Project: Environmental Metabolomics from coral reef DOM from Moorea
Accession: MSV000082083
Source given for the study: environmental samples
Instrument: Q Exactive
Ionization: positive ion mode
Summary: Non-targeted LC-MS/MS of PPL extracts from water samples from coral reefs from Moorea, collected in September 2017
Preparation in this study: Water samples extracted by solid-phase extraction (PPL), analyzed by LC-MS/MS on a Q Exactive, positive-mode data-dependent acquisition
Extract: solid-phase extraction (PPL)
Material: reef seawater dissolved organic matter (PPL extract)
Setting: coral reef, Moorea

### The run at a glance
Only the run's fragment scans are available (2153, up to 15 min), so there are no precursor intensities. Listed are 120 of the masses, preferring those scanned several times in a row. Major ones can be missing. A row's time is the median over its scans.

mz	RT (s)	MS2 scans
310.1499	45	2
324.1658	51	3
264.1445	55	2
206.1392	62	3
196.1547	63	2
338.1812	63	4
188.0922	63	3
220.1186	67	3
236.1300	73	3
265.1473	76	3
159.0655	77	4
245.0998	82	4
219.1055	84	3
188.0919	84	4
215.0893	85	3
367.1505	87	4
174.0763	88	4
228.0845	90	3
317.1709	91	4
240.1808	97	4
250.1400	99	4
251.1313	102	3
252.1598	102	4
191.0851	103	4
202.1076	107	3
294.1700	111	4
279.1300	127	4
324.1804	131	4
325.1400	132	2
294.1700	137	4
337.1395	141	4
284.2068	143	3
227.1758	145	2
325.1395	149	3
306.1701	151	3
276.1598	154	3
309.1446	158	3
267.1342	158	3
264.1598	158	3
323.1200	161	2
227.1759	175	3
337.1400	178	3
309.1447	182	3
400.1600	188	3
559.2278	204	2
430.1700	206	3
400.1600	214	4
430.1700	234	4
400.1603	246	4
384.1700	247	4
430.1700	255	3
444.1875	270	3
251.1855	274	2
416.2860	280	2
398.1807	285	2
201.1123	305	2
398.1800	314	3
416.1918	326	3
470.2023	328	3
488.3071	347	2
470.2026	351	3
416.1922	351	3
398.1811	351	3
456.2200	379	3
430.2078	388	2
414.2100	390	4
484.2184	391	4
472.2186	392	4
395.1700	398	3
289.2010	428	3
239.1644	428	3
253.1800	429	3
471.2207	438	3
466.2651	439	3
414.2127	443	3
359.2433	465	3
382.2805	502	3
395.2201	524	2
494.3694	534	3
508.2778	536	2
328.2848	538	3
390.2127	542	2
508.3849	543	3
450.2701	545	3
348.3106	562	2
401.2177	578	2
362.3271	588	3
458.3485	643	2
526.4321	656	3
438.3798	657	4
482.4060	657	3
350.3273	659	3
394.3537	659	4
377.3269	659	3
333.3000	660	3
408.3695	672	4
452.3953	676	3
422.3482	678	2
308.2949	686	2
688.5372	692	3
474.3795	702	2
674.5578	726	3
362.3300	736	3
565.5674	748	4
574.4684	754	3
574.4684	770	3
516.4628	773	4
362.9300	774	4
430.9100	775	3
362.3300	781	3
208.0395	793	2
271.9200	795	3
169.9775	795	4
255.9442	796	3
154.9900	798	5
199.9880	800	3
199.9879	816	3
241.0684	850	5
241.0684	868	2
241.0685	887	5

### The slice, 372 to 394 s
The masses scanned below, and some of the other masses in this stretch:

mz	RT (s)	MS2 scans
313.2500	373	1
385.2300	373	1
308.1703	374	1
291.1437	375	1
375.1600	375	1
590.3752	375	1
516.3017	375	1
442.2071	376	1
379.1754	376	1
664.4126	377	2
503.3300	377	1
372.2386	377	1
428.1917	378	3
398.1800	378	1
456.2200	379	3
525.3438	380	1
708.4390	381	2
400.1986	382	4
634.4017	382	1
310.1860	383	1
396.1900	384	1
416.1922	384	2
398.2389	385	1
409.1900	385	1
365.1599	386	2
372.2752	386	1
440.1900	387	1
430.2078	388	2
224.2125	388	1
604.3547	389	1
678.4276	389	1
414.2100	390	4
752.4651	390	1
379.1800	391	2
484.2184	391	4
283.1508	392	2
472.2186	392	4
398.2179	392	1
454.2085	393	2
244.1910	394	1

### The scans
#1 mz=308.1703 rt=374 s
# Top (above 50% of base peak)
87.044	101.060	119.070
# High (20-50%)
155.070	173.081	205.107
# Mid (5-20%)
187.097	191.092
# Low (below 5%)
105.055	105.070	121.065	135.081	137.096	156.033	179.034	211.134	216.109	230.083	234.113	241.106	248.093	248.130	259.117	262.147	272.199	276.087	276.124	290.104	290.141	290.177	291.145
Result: Tentatively COC(=O)CC(C)OC(=O)CC(C)OC(=O)CC(C)O (C13H22O7, [M+NH4]+). Confidence 0.51. Likely class: Carboxylic acids and derivatives.
Candidates for C13H22O7 [M+NH4]+, with the chance of each: COC(=O)CC(C)OC(=O)CC(C)OC(=O)CC(C)O: 0.51; none of these: 0.49
Peaks: m/z 87.044 C4H7O2+; m/z 101.060 C5H9O2+; m/z 105.055 C4H9O3+; m/z 119.070 C5H11O3+ (loss of C8H15NO4); m/z 155.070 C8H11O3+; m/z 173.081 C8H13O4+ (loss of C5H13NO3); m/z 187.097 C9H15O4+ (loss of C4H11NO3); m/z 191.092 C8H15O5+ (loss of C5H11NO2); m/z 205.107 C9H17O5+ (loss of C4H9NO2); m/z 259.117 C12H19O6+

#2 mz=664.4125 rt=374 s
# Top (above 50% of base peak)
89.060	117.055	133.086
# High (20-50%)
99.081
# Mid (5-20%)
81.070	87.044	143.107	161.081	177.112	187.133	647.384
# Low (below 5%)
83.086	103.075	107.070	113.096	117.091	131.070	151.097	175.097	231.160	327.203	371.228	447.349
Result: Ion C29H62NO15+, likely [M+NH4]+ of C29H58O15; structure open. Confidence 0.91.
Peaks: m/z 81.070 C6H9+; m/z 87.044 C4H7O2+; m/z 89.060 C4H9O2+; m/z 99.081 C6H11O+; m/z 117.055 C5H9O3+; m/z 133.086 C6H13O3+; m/z 143.107 C8H15O2+; m/z 161.081 C7H13O4+; m/z 177.112 C8H17O4+; m/z 187.133 C10H19O3+; m/z 647.384 C29H59O15+ (loss of NH3)

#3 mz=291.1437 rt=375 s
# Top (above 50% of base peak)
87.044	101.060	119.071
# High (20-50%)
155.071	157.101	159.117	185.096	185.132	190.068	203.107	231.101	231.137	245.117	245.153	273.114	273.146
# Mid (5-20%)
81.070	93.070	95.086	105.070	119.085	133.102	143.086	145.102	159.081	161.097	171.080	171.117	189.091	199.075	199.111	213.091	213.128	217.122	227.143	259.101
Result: Appears at about the same time as scan 1, and together they fit one molecule, C13H22O7, as [M+NH4]+ there and [M+H]+ here. That would make the ion C13H23O7+.
Peaks: m/z 81.070 C6H9+; m/z 87.044 C4H7O2+; m/z 93.070 C7H9+ (loss of C6H14O7); m/z 95.086 C7H11+ (loss of C6H12O7); m/z 101.060 C5H9O2+ (loss of C8H14O5); m/z 105.070 C8H9+; m/z 119.071 C5H11O3+ (loss of C8H12O4); m/z 119.085 C9H11+; m/z 133.102 C10H13+; m/z 143.086 C11H11+; m/z 145.102 C11H13+; m/z 155.071 C8H11O3+ (loss of C5H12O4); m/z 157.101 C12H13+; m/z 159.081 C11H11O+; m/z 159.117 C12H15+; m/z 161.097 C11H13O+; m/z 171.080 C12H11O+; m/z 189.091 C12H13O2+

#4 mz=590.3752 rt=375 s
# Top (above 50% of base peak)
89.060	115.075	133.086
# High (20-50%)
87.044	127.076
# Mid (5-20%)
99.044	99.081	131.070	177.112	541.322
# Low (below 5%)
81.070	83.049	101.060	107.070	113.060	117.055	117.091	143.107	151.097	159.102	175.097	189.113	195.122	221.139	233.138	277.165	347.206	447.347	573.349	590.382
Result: Ion C26H56NO13+, likely [M+NH4]+ of C26H52O13; structure open. Confidence 0.98. Likely class: Organooxygen compounds.
Candidates for C26H52O13 [M+NH4]+, with the chance of each: C=COCCOCCOCCOCCOCCOCCOCCOCCOCCOCCOCCOCCO: 0.25; C=CCOCC(O)COCCOCCOCCOCCOCCOCCOCCOCCOCCOCCO: 0.04; none of these: 0.71
Peaks: m/z 87.044 C4H7O2+; m/z 89.060 C4H9O2+; m/z 99.044 C5H7O2+; m/z 99.081 C6H11O+; m/z 115.075 C6H11O2+; m/z 117.055 C5H9O3+; m/z 127.076 C7H11O2+; m/z 131.070 C6H11O3+; m/z 133.086 C6H13O3+; m/z 175.097 C8H15O4+; m/z 177.112 C8H17O4+; m/z 541.322 C25H49O12+; m/z 590.382 precursor

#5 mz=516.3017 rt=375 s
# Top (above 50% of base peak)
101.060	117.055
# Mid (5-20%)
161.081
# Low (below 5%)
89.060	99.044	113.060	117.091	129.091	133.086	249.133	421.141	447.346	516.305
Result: Ion C22H46NO12+, likely [M+NH4]+ of C22H42O12; structure open. Confidence 0.98. Likely class: Carboxylic acids and derivatives.
Candidates for C22H42O12 [M+NH4]+, with the chance of each: CCOC(=O)CCOCCOCCOCCOCCOCCOCCOCCOCC(=O)OC: 0.06; COC(=O)COCCOCCOCCOCCOCCOCCOCCOCCOCC(C)=O (in silico): 0.05; COC(=O)CCCOCCOCCOCCOCCOCCOCCOCCOCC(=O)OC (in silico): 0.03; none of these: 0.86
Peaks: m/z 101.060 C5H9O2+; m/z 117.055 C5H9O3+; m/z 161.081 C7H13O4+; m/z 516.305 precursor

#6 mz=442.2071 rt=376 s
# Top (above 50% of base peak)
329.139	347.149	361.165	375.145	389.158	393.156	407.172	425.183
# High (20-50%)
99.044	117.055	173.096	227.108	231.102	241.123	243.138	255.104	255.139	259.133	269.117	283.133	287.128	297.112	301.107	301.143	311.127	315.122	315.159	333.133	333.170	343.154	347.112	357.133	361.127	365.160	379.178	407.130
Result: Ion C21H32NO9+, likely [M+NH4]+ of C21H28O9; structure open. Confidence 0.98.
Peaks: m/z 99.044 C5H7O2+; m/z 117.055 C5H9O3+; m/z 173.096 C12H13O+; m/z 227.108 C15H15O2+; m/z 231.102 C14H15O3+; m/z 241.123 C16H17O2+; m/z 243.138 C16H19O2+ (loss of C5H13NO7); m/z 259.133 C16H19O3+ (loss of C5H13NO6); m/z 283.133 C18H19O3+; m/z 297.112 C18H17O4+; m/z 301.143 C18H21O4+; m/z 315.122 C18H19O5+; m/z 315.159 C19H23O4+; m/z 329.139 C19H21O5+; m/z 333.133 C18H21O6+; m/z 333.170 C19H25O5+ (loss of C2H7NO4); m/z 343.154 C20H23O5+; m/z 347.112 C18H19O7+; m/z 347.149 C19H23O6+; m/z 357.133 C20H21O6+; m/z 361.165 C20H25O6+; m/z 365.160 C19H25O7+ (loss of C2H7NO2); m/z 375.145 C20H23O7+; m/z 393.156 C20H25O8+; m/z 407.172 C21H27O8+ (loss of H2O + NH3)

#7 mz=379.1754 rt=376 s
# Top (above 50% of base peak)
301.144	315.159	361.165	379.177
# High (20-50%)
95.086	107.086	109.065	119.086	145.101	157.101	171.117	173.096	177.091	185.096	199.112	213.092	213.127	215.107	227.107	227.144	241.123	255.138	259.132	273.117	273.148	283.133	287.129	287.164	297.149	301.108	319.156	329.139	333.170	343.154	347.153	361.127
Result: The ion is C20H27O7+. Confidence 1.00.
Peaks: m/z 95.086 C7H11+; m/z 107.086 C8H11+; m/z 109.065 C7H9O+; m/z 119.086 C9H11+; m/z 145.101 C11H13+; m/z 157.101 C12H13+; m/z 171.117 C13H15+; m/z 173.096 C12H13O+; m/z 177.091 C11H13O2+; m/z 185.096 C13H13O+ (loss of C7H14O6); m/z 199.112 C14H15O+ (loss of C6H12O6); m/z 213.092 C14H13O2+ (loss of C6H14O5); m/z 213.127 C15H17O+ (loss of C5H10O6); m/z 215.107 C14H15O2+ (loss of C6H12O5); m/z 227.107 C15H15O2+ (loss of C5H12O5); m/z 227.144 C16H19O+ (loss of C4H8O6); m/z 241.123 C16H17O2+ (loss of C4H10O5); m/z 255.138 C17H19O2+ (loss of C3H8O5); m/z 259.132 C16H19O3+ (loss of C4H8O4); m/z 283.133 C18H19O3+; m/z 287.129 C17H19O4+ (loss of C3H8O3); m/z 287.164 C18H23O3+ (loss of C2H4O4); m/z 297.149 C19H21O3+; m/z 301.108 C17H17O5+; m/z 301.144 C18H21O4+ (loss of C2H6O3); m/z 315.159 C19H23O4+ (loss of CH2O2 + H2O); m/z 319.156 C18H23O5+ (loss of C2H4O2); m/z 329.139 C19H21O5+; m/z 333.170 C19H25O5+ (loss of CH2O2); m/z 343.154 C20H23O5+ (loss of 2 H2O); m/z 361.165 C20H25O6+ (loss of H2O); m/z 379.177 precursor

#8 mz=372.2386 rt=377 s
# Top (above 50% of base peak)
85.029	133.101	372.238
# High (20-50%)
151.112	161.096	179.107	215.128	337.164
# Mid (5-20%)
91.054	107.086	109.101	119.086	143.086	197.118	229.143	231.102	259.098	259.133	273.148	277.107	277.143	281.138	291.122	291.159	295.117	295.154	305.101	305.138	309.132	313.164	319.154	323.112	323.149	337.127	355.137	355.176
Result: [M+H]+ of CAR 12:2;O2, C19H33NO6 (rule-based lipid annotation).
Peaks: m/z 85.029 C4H5O2+; m/z 91.054 C7H7+; m/z 107.086 C8H11+; m/z 109.101 C8H13+; m/z 119.086 C9H11+; m/z 133.101 C10H13+; m/z 143.086 C11H11+; m/z 151.112 C10H15O+; m/z 161.096 C11H13O+; m/z 179.107 C11H15O2+ (loss of C8H19NO4); m/z 197.118 C11H17O3+ (loss of C8H17NO3); m/z 215.128 C11H19O4+ (loss of C8H15NO2); m/z 229.143 C12H21O4+ (loss of C7H13NO2); m/z 259.133 C16H19O3+; m/z 273.148 C17H21O3+; m/z 277.143 C16H21O4+; m/z 291.159 C17H23O4+; m/z 295.154 C16H23O5+; m/z 313.164 C16H25O6+ (loss of C3H9N); m/z 372.238 precursor

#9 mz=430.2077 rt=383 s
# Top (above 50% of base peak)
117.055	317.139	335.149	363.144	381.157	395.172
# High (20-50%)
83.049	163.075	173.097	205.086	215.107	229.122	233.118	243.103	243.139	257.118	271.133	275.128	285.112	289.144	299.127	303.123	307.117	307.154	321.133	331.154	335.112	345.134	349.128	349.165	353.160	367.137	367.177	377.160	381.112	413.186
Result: Ion C20H32NO9+, likely [M+NH4]+ of C20H28O9; structure open. Confidence 0.96.
Peaks: m/z 83.049 C5H7O+; m/z 117.055 C5H9O3+; m/z 163.075 C10H11O2+; m/z 173.097 C12H13O+; m/z 205.086 C12H13O3+; m/z 215.107 C14H15O2+; m/z 229.122 C15H17O2+; m/z 233.118 C14H17O3+ (loss of C6H15NO6); m/z 271.133 C17H19O3+; m/z 285.112 C17H17O4+; m/z 289.144 C17H21O4+; m/z 299.127 C18H19O4+; m/z 303.123 C17H19O5+; m/z 307.154 C17H23O5+ (loss of C3H9NO4); m/z 317.139 C18H21O5+; m/z 321.133 C17H21O6+; m/z 331.154 C19H23O5+; m/z 335.112 C17H19O7+; m/z 335.149 C18H23O6+; m/z 345.134 C19H21O6+; m/z 349.128 C18H21O7+; m/z 349.165 C19H25O6+; m/z 353.160 C18H25O7+ (loss of C2H7NO2); m/z 363.144 C19H23O7+; m/z 367.177 C19H27O7+ (loss of CH5NO2); m/z 377.160 C20H25O7+ (loss of 2 H2O + NH3); m/z 381.157 C19H25O8+; m/z 395.172 C20H27O8+ (loss of H2O + NH3)

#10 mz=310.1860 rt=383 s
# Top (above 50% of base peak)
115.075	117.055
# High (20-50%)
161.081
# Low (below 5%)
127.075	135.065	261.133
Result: Tentative composition C13H28NO7+. Confidence 0.81.
Peaks: m/z 115.075 C6H11O2+ (loss of C7H17NO5); m/z 117.055 C5H9O3+ (loss of C8H19NO4); m/z 161.081 C7H13O4+ (loss of C6H15NO3)

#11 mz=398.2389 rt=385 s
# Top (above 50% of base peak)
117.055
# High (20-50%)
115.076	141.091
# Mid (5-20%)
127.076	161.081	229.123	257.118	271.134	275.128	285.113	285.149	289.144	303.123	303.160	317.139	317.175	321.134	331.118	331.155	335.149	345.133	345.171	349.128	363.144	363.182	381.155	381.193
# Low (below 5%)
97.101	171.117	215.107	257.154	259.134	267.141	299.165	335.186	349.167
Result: Ion C17H36NO9+, likely [M+NH4]+ of C17H32O9; structure open. Confidence 0.96. Likely class: Carboxylic acids and derivatives.
Peaks: m/z 115.076 C6H11O2+; m/z 117.055 C5H9O3+; m/z 127.076 C7H11O2+; m/z 141.091 C8H13O2+; m/z 161.081 C7H13O4+; m/z 215.107 C14H15O2+

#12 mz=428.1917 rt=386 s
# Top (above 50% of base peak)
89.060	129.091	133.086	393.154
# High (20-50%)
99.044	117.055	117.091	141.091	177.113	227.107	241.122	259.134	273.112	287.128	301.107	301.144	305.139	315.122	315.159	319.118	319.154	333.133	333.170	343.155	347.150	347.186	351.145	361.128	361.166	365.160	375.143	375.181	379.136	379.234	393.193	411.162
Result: Ion C20H30NO9+, likely [M+NH4]+ of C20H26O9; structure open. Confidence 0.97.
Peaks: m/z 89.060 C4H9O2+; m/z 99.044 C5H7O2+; m/z 117.055 C5H9O3+; m/z 117.091 C6H13O2+; m/z 129.091 C7H13O2+; m/z 133.086 C6H13O3+; m/z 141.091 C8H13O2+; m/z 177.113 C8H17O4+; m/z 227.107 C15H15O2+; m/z 259.134 C16H19O3+ (loss of C4H11NO6); m/z 287.128 C17H19O4+; m/z 301.107 C17H17O5+; m/z 301.144 C18H21O4+; m/z 305.139 C17H21O5+ (loss of C3H9NO4); m/z 315.122 C18H19O5+; m/z 315.159 C19H23O4+; m/z 319.118 C17H19O6+; m/z 319.154 C18H23O5+ (loss of C2H7NO4); m/z 333.133 C18H21O6+; m/z 333.170 C19H25O5+ (loss of CH5NO4); m/z 347.150 C19H23O6+; m/z 351.145 C18H23O7+ (loss of C2H7NO2); m/z 361.128 C19H21O7+; m/z 365.160 C19H25O7+ (loss of CH5NO2); m/z 393.154 C20H25O8+ (loss of H2O + NH3)

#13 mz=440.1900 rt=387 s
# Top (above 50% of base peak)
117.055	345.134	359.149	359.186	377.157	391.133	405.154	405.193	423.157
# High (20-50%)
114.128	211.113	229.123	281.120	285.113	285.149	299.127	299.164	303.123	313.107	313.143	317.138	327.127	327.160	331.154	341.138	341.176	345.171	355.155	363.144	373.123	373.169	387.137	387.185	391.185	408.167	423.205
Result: The ion is C21H30NO9+. Confidence 0.99.
Peaks: m/z 117.055 C5H9O3+; m/z 211.113 C15H15O+; m/z 229.123 C15H17O2+; m/z 285.149 C18H21O3+ (loss of C3H9NO6); m/z 299.127 C18H19O4+; m/z 299.164 C19H23O3+ (loss of C2H7NO6); m/z 303.123 C17H19O5+ (loss of C4H11NO4); m/z 313.107 C18H17O5+; m/z 313.143 C19H21O4+; m/z 317.138 C18H21O5+ (loss of C3H9NO4); m/z 327.160 C20H23O4+; m/z 331.154 C19H23O5+ (loss of C2H7NO4); m/z 341.138 C20H21O5+; m/z 345.134 C19H21O6+; m/z 345.171 C20H25O5+ (loss of CH5NO4); m/z 359.149 C20H23O6+; m/z 363.144 C19H23O7+ (loss of C2H7NO2); m/z 405.154 C21H25O8+ (loss of H2O + NH3); m/z 408.167 C20H26NO8+ (loss of CH4O)

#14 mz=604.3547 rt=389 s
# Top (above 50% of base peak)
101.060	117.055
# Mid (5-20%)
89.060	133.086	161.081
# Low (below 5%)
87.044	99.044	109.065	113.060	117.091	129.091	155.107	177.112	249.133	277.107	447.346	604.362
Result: Ion C26H54NO14+, likely [M+NH4]+ of C26H50O14; structure open. Confidence 0.95.
Candidates for C26H50O14 [M+NH4]+, with the chance of each: COC(=O)CCOCCOCCOCCOCCOCCOCCOCCOCCOCCOCCC(=O)OC: 0.12; CCOC(=O)CCOCCOCCOCCOCCOCCOCCOCCOCCOCCOCC(=O)OC: 0.09; COC(=O)COCCOCCOCCOCCOCCOCCOCCOCCOCCOCCOCC1CO1 (in silico): 0.03; none of these: 0.76
Peaks: m/z 89.060 C4H9O2+; m/z 101.060 C5H9O2+; m/z 117.055 C5H9O3+; m/z 133.086 C6H13O3+; m/z 161.081 C7H13O4+

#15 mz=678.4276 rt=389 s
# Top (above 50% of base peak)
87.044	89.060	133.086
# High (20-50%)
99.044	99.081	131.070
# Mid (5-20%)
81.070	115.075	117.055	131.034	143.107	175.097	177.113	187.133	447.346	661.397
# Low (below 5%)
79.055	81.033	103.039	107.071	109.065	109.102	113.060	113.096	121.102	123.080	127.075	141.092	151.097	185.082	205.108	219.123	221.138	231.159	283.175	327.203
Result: Ion C30H64NO15+, likely [M+NH4]+ of C30H60O15; structure open. Confidence 0.98.
Peaks: m/z 81.070 C6H9+; m/z 87.044 C4H7O2+; m/z 89.060 C4H9O2+; m/z 99.044 C5H7O2+; m/z 99.081 C6H11O+; m/z 115.075 C6H11O2+; m/z 117.055 C5H9O3+; m/z 127.075 C7H11O2+; m/z 131.034 C5H7O4+; m/z 131.070 C6H11O3+; m/z 133.086 C6H13O3+; m/z 143.107 C8H15O2+; m/z 175.097 C8H15O4+; m/z 177.113 C8H17O4+; m/z 187.133 C10H19O3+; m/z 231.159 C12H23O4+

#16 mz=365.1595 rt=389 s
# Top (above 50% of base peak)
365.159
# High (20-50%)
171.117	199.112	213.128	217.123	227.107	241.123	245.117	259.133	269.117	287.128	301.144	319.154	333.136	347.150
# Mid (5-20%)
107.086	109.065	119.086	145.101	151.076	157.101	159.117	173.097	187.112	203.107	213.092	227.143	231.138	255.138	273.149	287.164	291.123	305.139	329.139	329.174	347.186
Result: The ion is C19H25O7+. Confidence 1.00.
Peaks: m/z 107.086 C8H11+; m/z 109.065 C7H9O+; m/z 119.086 C9H11+; m/z 145.101 C11H13+; m/z 151.076 C9H11O2+; m/z 157.101 C12H13+; m/z 159.117 C12H15+; m/z 171.117 C13H15+ (loss of C6H10O7); m/z 173.097 C12H13O+ (loss of C7H12O6); m/z 187.112 C13H15O+ (loss of C6H10O6); m/z 199.112 C14H15O+ (loss of C5H10O6); m/z 203.107 C13H15O2+ (loss of C6H10O5); m/z 213.092 C14H13O2+ (loss of C5H12O5); m/z 213.128 C15H17O+ (loss of C4H8O6); m/z 217.123 C14H17O2+ (loss of C5H8O5); m/z 227.107 C15H15O2+ (loss of C4H10O5); m/z 227.143 C16H19O+ (loss of C3H6O6); m/z 231.138 C15H19O2+ (loss of C4H6O5); m/z 241.123 C16H17O2+ (loss of C3H8O5); m/z 245.117 C15H17O3+ (loss of C4H8O4); m/z 255.138 C17H19O2+ (loss of C2H6O5); m/z 259.133 C16H19O3+ (loss of C3H6O4); m/z 269.117 C17H17O3+; m/z 273.149 C17H21O3+ (loss of C2H4O4); m/z 287.128 C17H19O4+ (loss of C2H6O3); m/z 287.164 C18H23O3+ (loss of CH2O4); m/z 291.123 C16H19O5+ (loss of C3H6O2); m/z 301.144 C18H21O4+ (loss of CH2O2 + H2O); m/z 305.139 C17H21O5+ (loss of C2H4O2); m/z 319.154 C18H23O5+ (loss of CH2O2); m/z 329.139 C19H21O5+ (loss of 2 H2O); m/z 347.150 C19H23O6+ (loss of H2O); m/z 365.159 precursor

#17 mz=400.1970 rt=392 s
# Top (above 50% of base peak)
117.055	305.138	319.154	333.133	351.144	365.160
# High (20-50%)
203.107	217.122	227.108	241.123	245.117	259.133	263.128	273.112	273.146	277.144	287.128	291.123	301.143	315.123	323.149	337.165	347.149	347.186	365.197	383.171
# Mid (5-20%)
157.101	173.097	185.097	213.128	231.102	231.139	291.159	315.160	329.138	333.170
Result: Ion C19H30NO8+, likely [M+NH4]+ of C19H26O8; structure open. Confidence 0.97.
Peaks: m/z 117.055 C5H9O3+; m/z 157.101 C12H13+; m/z 173.097 C12H13O+; m/z 185.097 C13H13O+; m/z 203.107 C13H15O2+ (loss of C6H15NO6); m/z 213.128 C15H17O+; m/z 217.122 C14H17O2+ (loss of C5H13NO6); m/z 231.139 C15H19O2+ (loss of C4H11NO6); m/z 241.123 C16H17O2+; m/z 259.133 C16H19O3+; m/z 263.128 C15H19O4+ (loss of C4H11NO4); m/z 273.112 C16H17O4+; m/z 277.144 C16H21O4+ (loss of C3H9NO4); m/z 287.128 C17H19O4+; m/z 291.123 C16H19O5+; m/z 291.159 C17H23O4+ (loss of C2H7NO4); m/z 301.143 C18H21O4+; m/z 305.138 C17H21O5+; m/z 315.123 C18H19O5+; m/z 319.154 C18H23O5+; m/z 323.149 C17H23O6+ (loss of C2H7NO2); m/z 329.138 C19H21O5+; m/z 333.133 C18H21O6+; m/z 337.165 C18H25O6+ (loss of CH5NO2); m/z 347.149 C19H23O6+ (loss of 2 H2O + NH3); m/z 351.144 C18H23O7+; m/z 365.160 C19H25O7+ (loss of H2O + NH3); m/z 383.171 C19H27O8+ (loss of NH3)

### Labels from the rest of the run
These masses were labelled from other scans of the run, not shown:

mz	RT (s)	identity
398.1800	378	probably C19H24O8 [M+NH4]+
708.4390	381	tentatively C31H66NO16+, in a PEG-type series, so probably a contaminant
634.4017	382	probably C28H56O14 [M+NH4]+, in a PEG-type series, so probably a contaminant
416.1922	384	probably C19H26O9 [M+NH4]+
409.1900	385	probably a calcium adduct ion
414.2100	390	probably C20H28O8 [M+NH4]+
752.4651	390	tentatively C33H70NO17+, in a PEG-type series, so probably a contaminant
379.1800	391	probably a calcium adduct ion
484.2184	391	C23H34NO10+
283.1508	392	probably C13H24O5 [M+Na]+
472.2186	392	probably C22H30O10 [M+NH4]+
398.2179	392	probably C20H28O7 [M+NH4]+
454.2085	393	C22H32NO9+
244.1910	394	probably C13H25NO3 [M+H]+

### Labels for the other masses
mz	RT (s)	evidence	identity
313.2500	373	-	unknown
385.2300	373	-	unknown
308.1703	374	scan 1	tentatively COC(=O)CC(C)OC(=O)CC(C)OC(=O)CC(C)O, C13H22O7 [M+NH4]+
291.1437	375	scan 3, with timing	probably [M+H]+ of the molecule that gives 308.1703 (tentatively COC(=O)CC(C)OC(=O)CC(C)OC(=O)CC(C)O)
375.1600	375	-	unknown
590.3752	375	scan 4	probably C26H52O13 [M+NH4]+, in a PEG-type series, so probably a contaminant
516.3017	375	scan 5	probably C22H42O12 [M+NH4]+
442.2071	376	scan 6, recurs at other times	probably C21H28O9 [M+NH4]+ (perhaps background, or a peak's tail)
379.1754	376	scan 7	C20H27O7+
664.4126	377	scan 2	probably C29H58O15 [M+NH4]+, in a PEG-type series, so probably a contaminant
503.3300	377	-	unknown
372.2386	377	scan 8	CAR 12:2;O2, C19H33NO6 [M+H]+
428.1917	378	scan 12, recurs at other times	probably C20H26O9 [M+NH4]+ (perhaps background, or a peak's tail)
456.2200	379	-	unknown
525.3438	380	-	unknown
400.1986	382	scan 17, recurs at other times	probably C19H26O8 [M+NH4]+ (perhaps background, or a peak's tail)
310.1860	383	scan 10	tentatively C13H28NO7+
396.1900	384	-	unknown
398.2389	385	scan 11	probably C17H32O9 [M+NH4]+, in a PEG-type series, so probably a contaminant
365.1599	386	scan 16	C19H25O7+
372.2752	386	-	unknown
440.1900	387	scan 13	C21H30NO9+
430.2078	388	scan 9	probably C20H28O9 [M+NH4]+
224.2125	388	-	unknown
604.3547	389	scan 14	probably C26H50O14 [M+NH4]+
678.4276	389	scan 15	probably C30H60O15 [M+NH4]+, in a PEG-type series, so probably a contaminant

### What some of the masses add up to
- At 374 s, 2 masses probably come from one molecule, tentatively COC(=O)CC(C)OC(=O)CC(C)OC(=O)CC(C)O (C13H22O7): 308.1703 [M+NH4]+ and 291.1437 [M+H]+.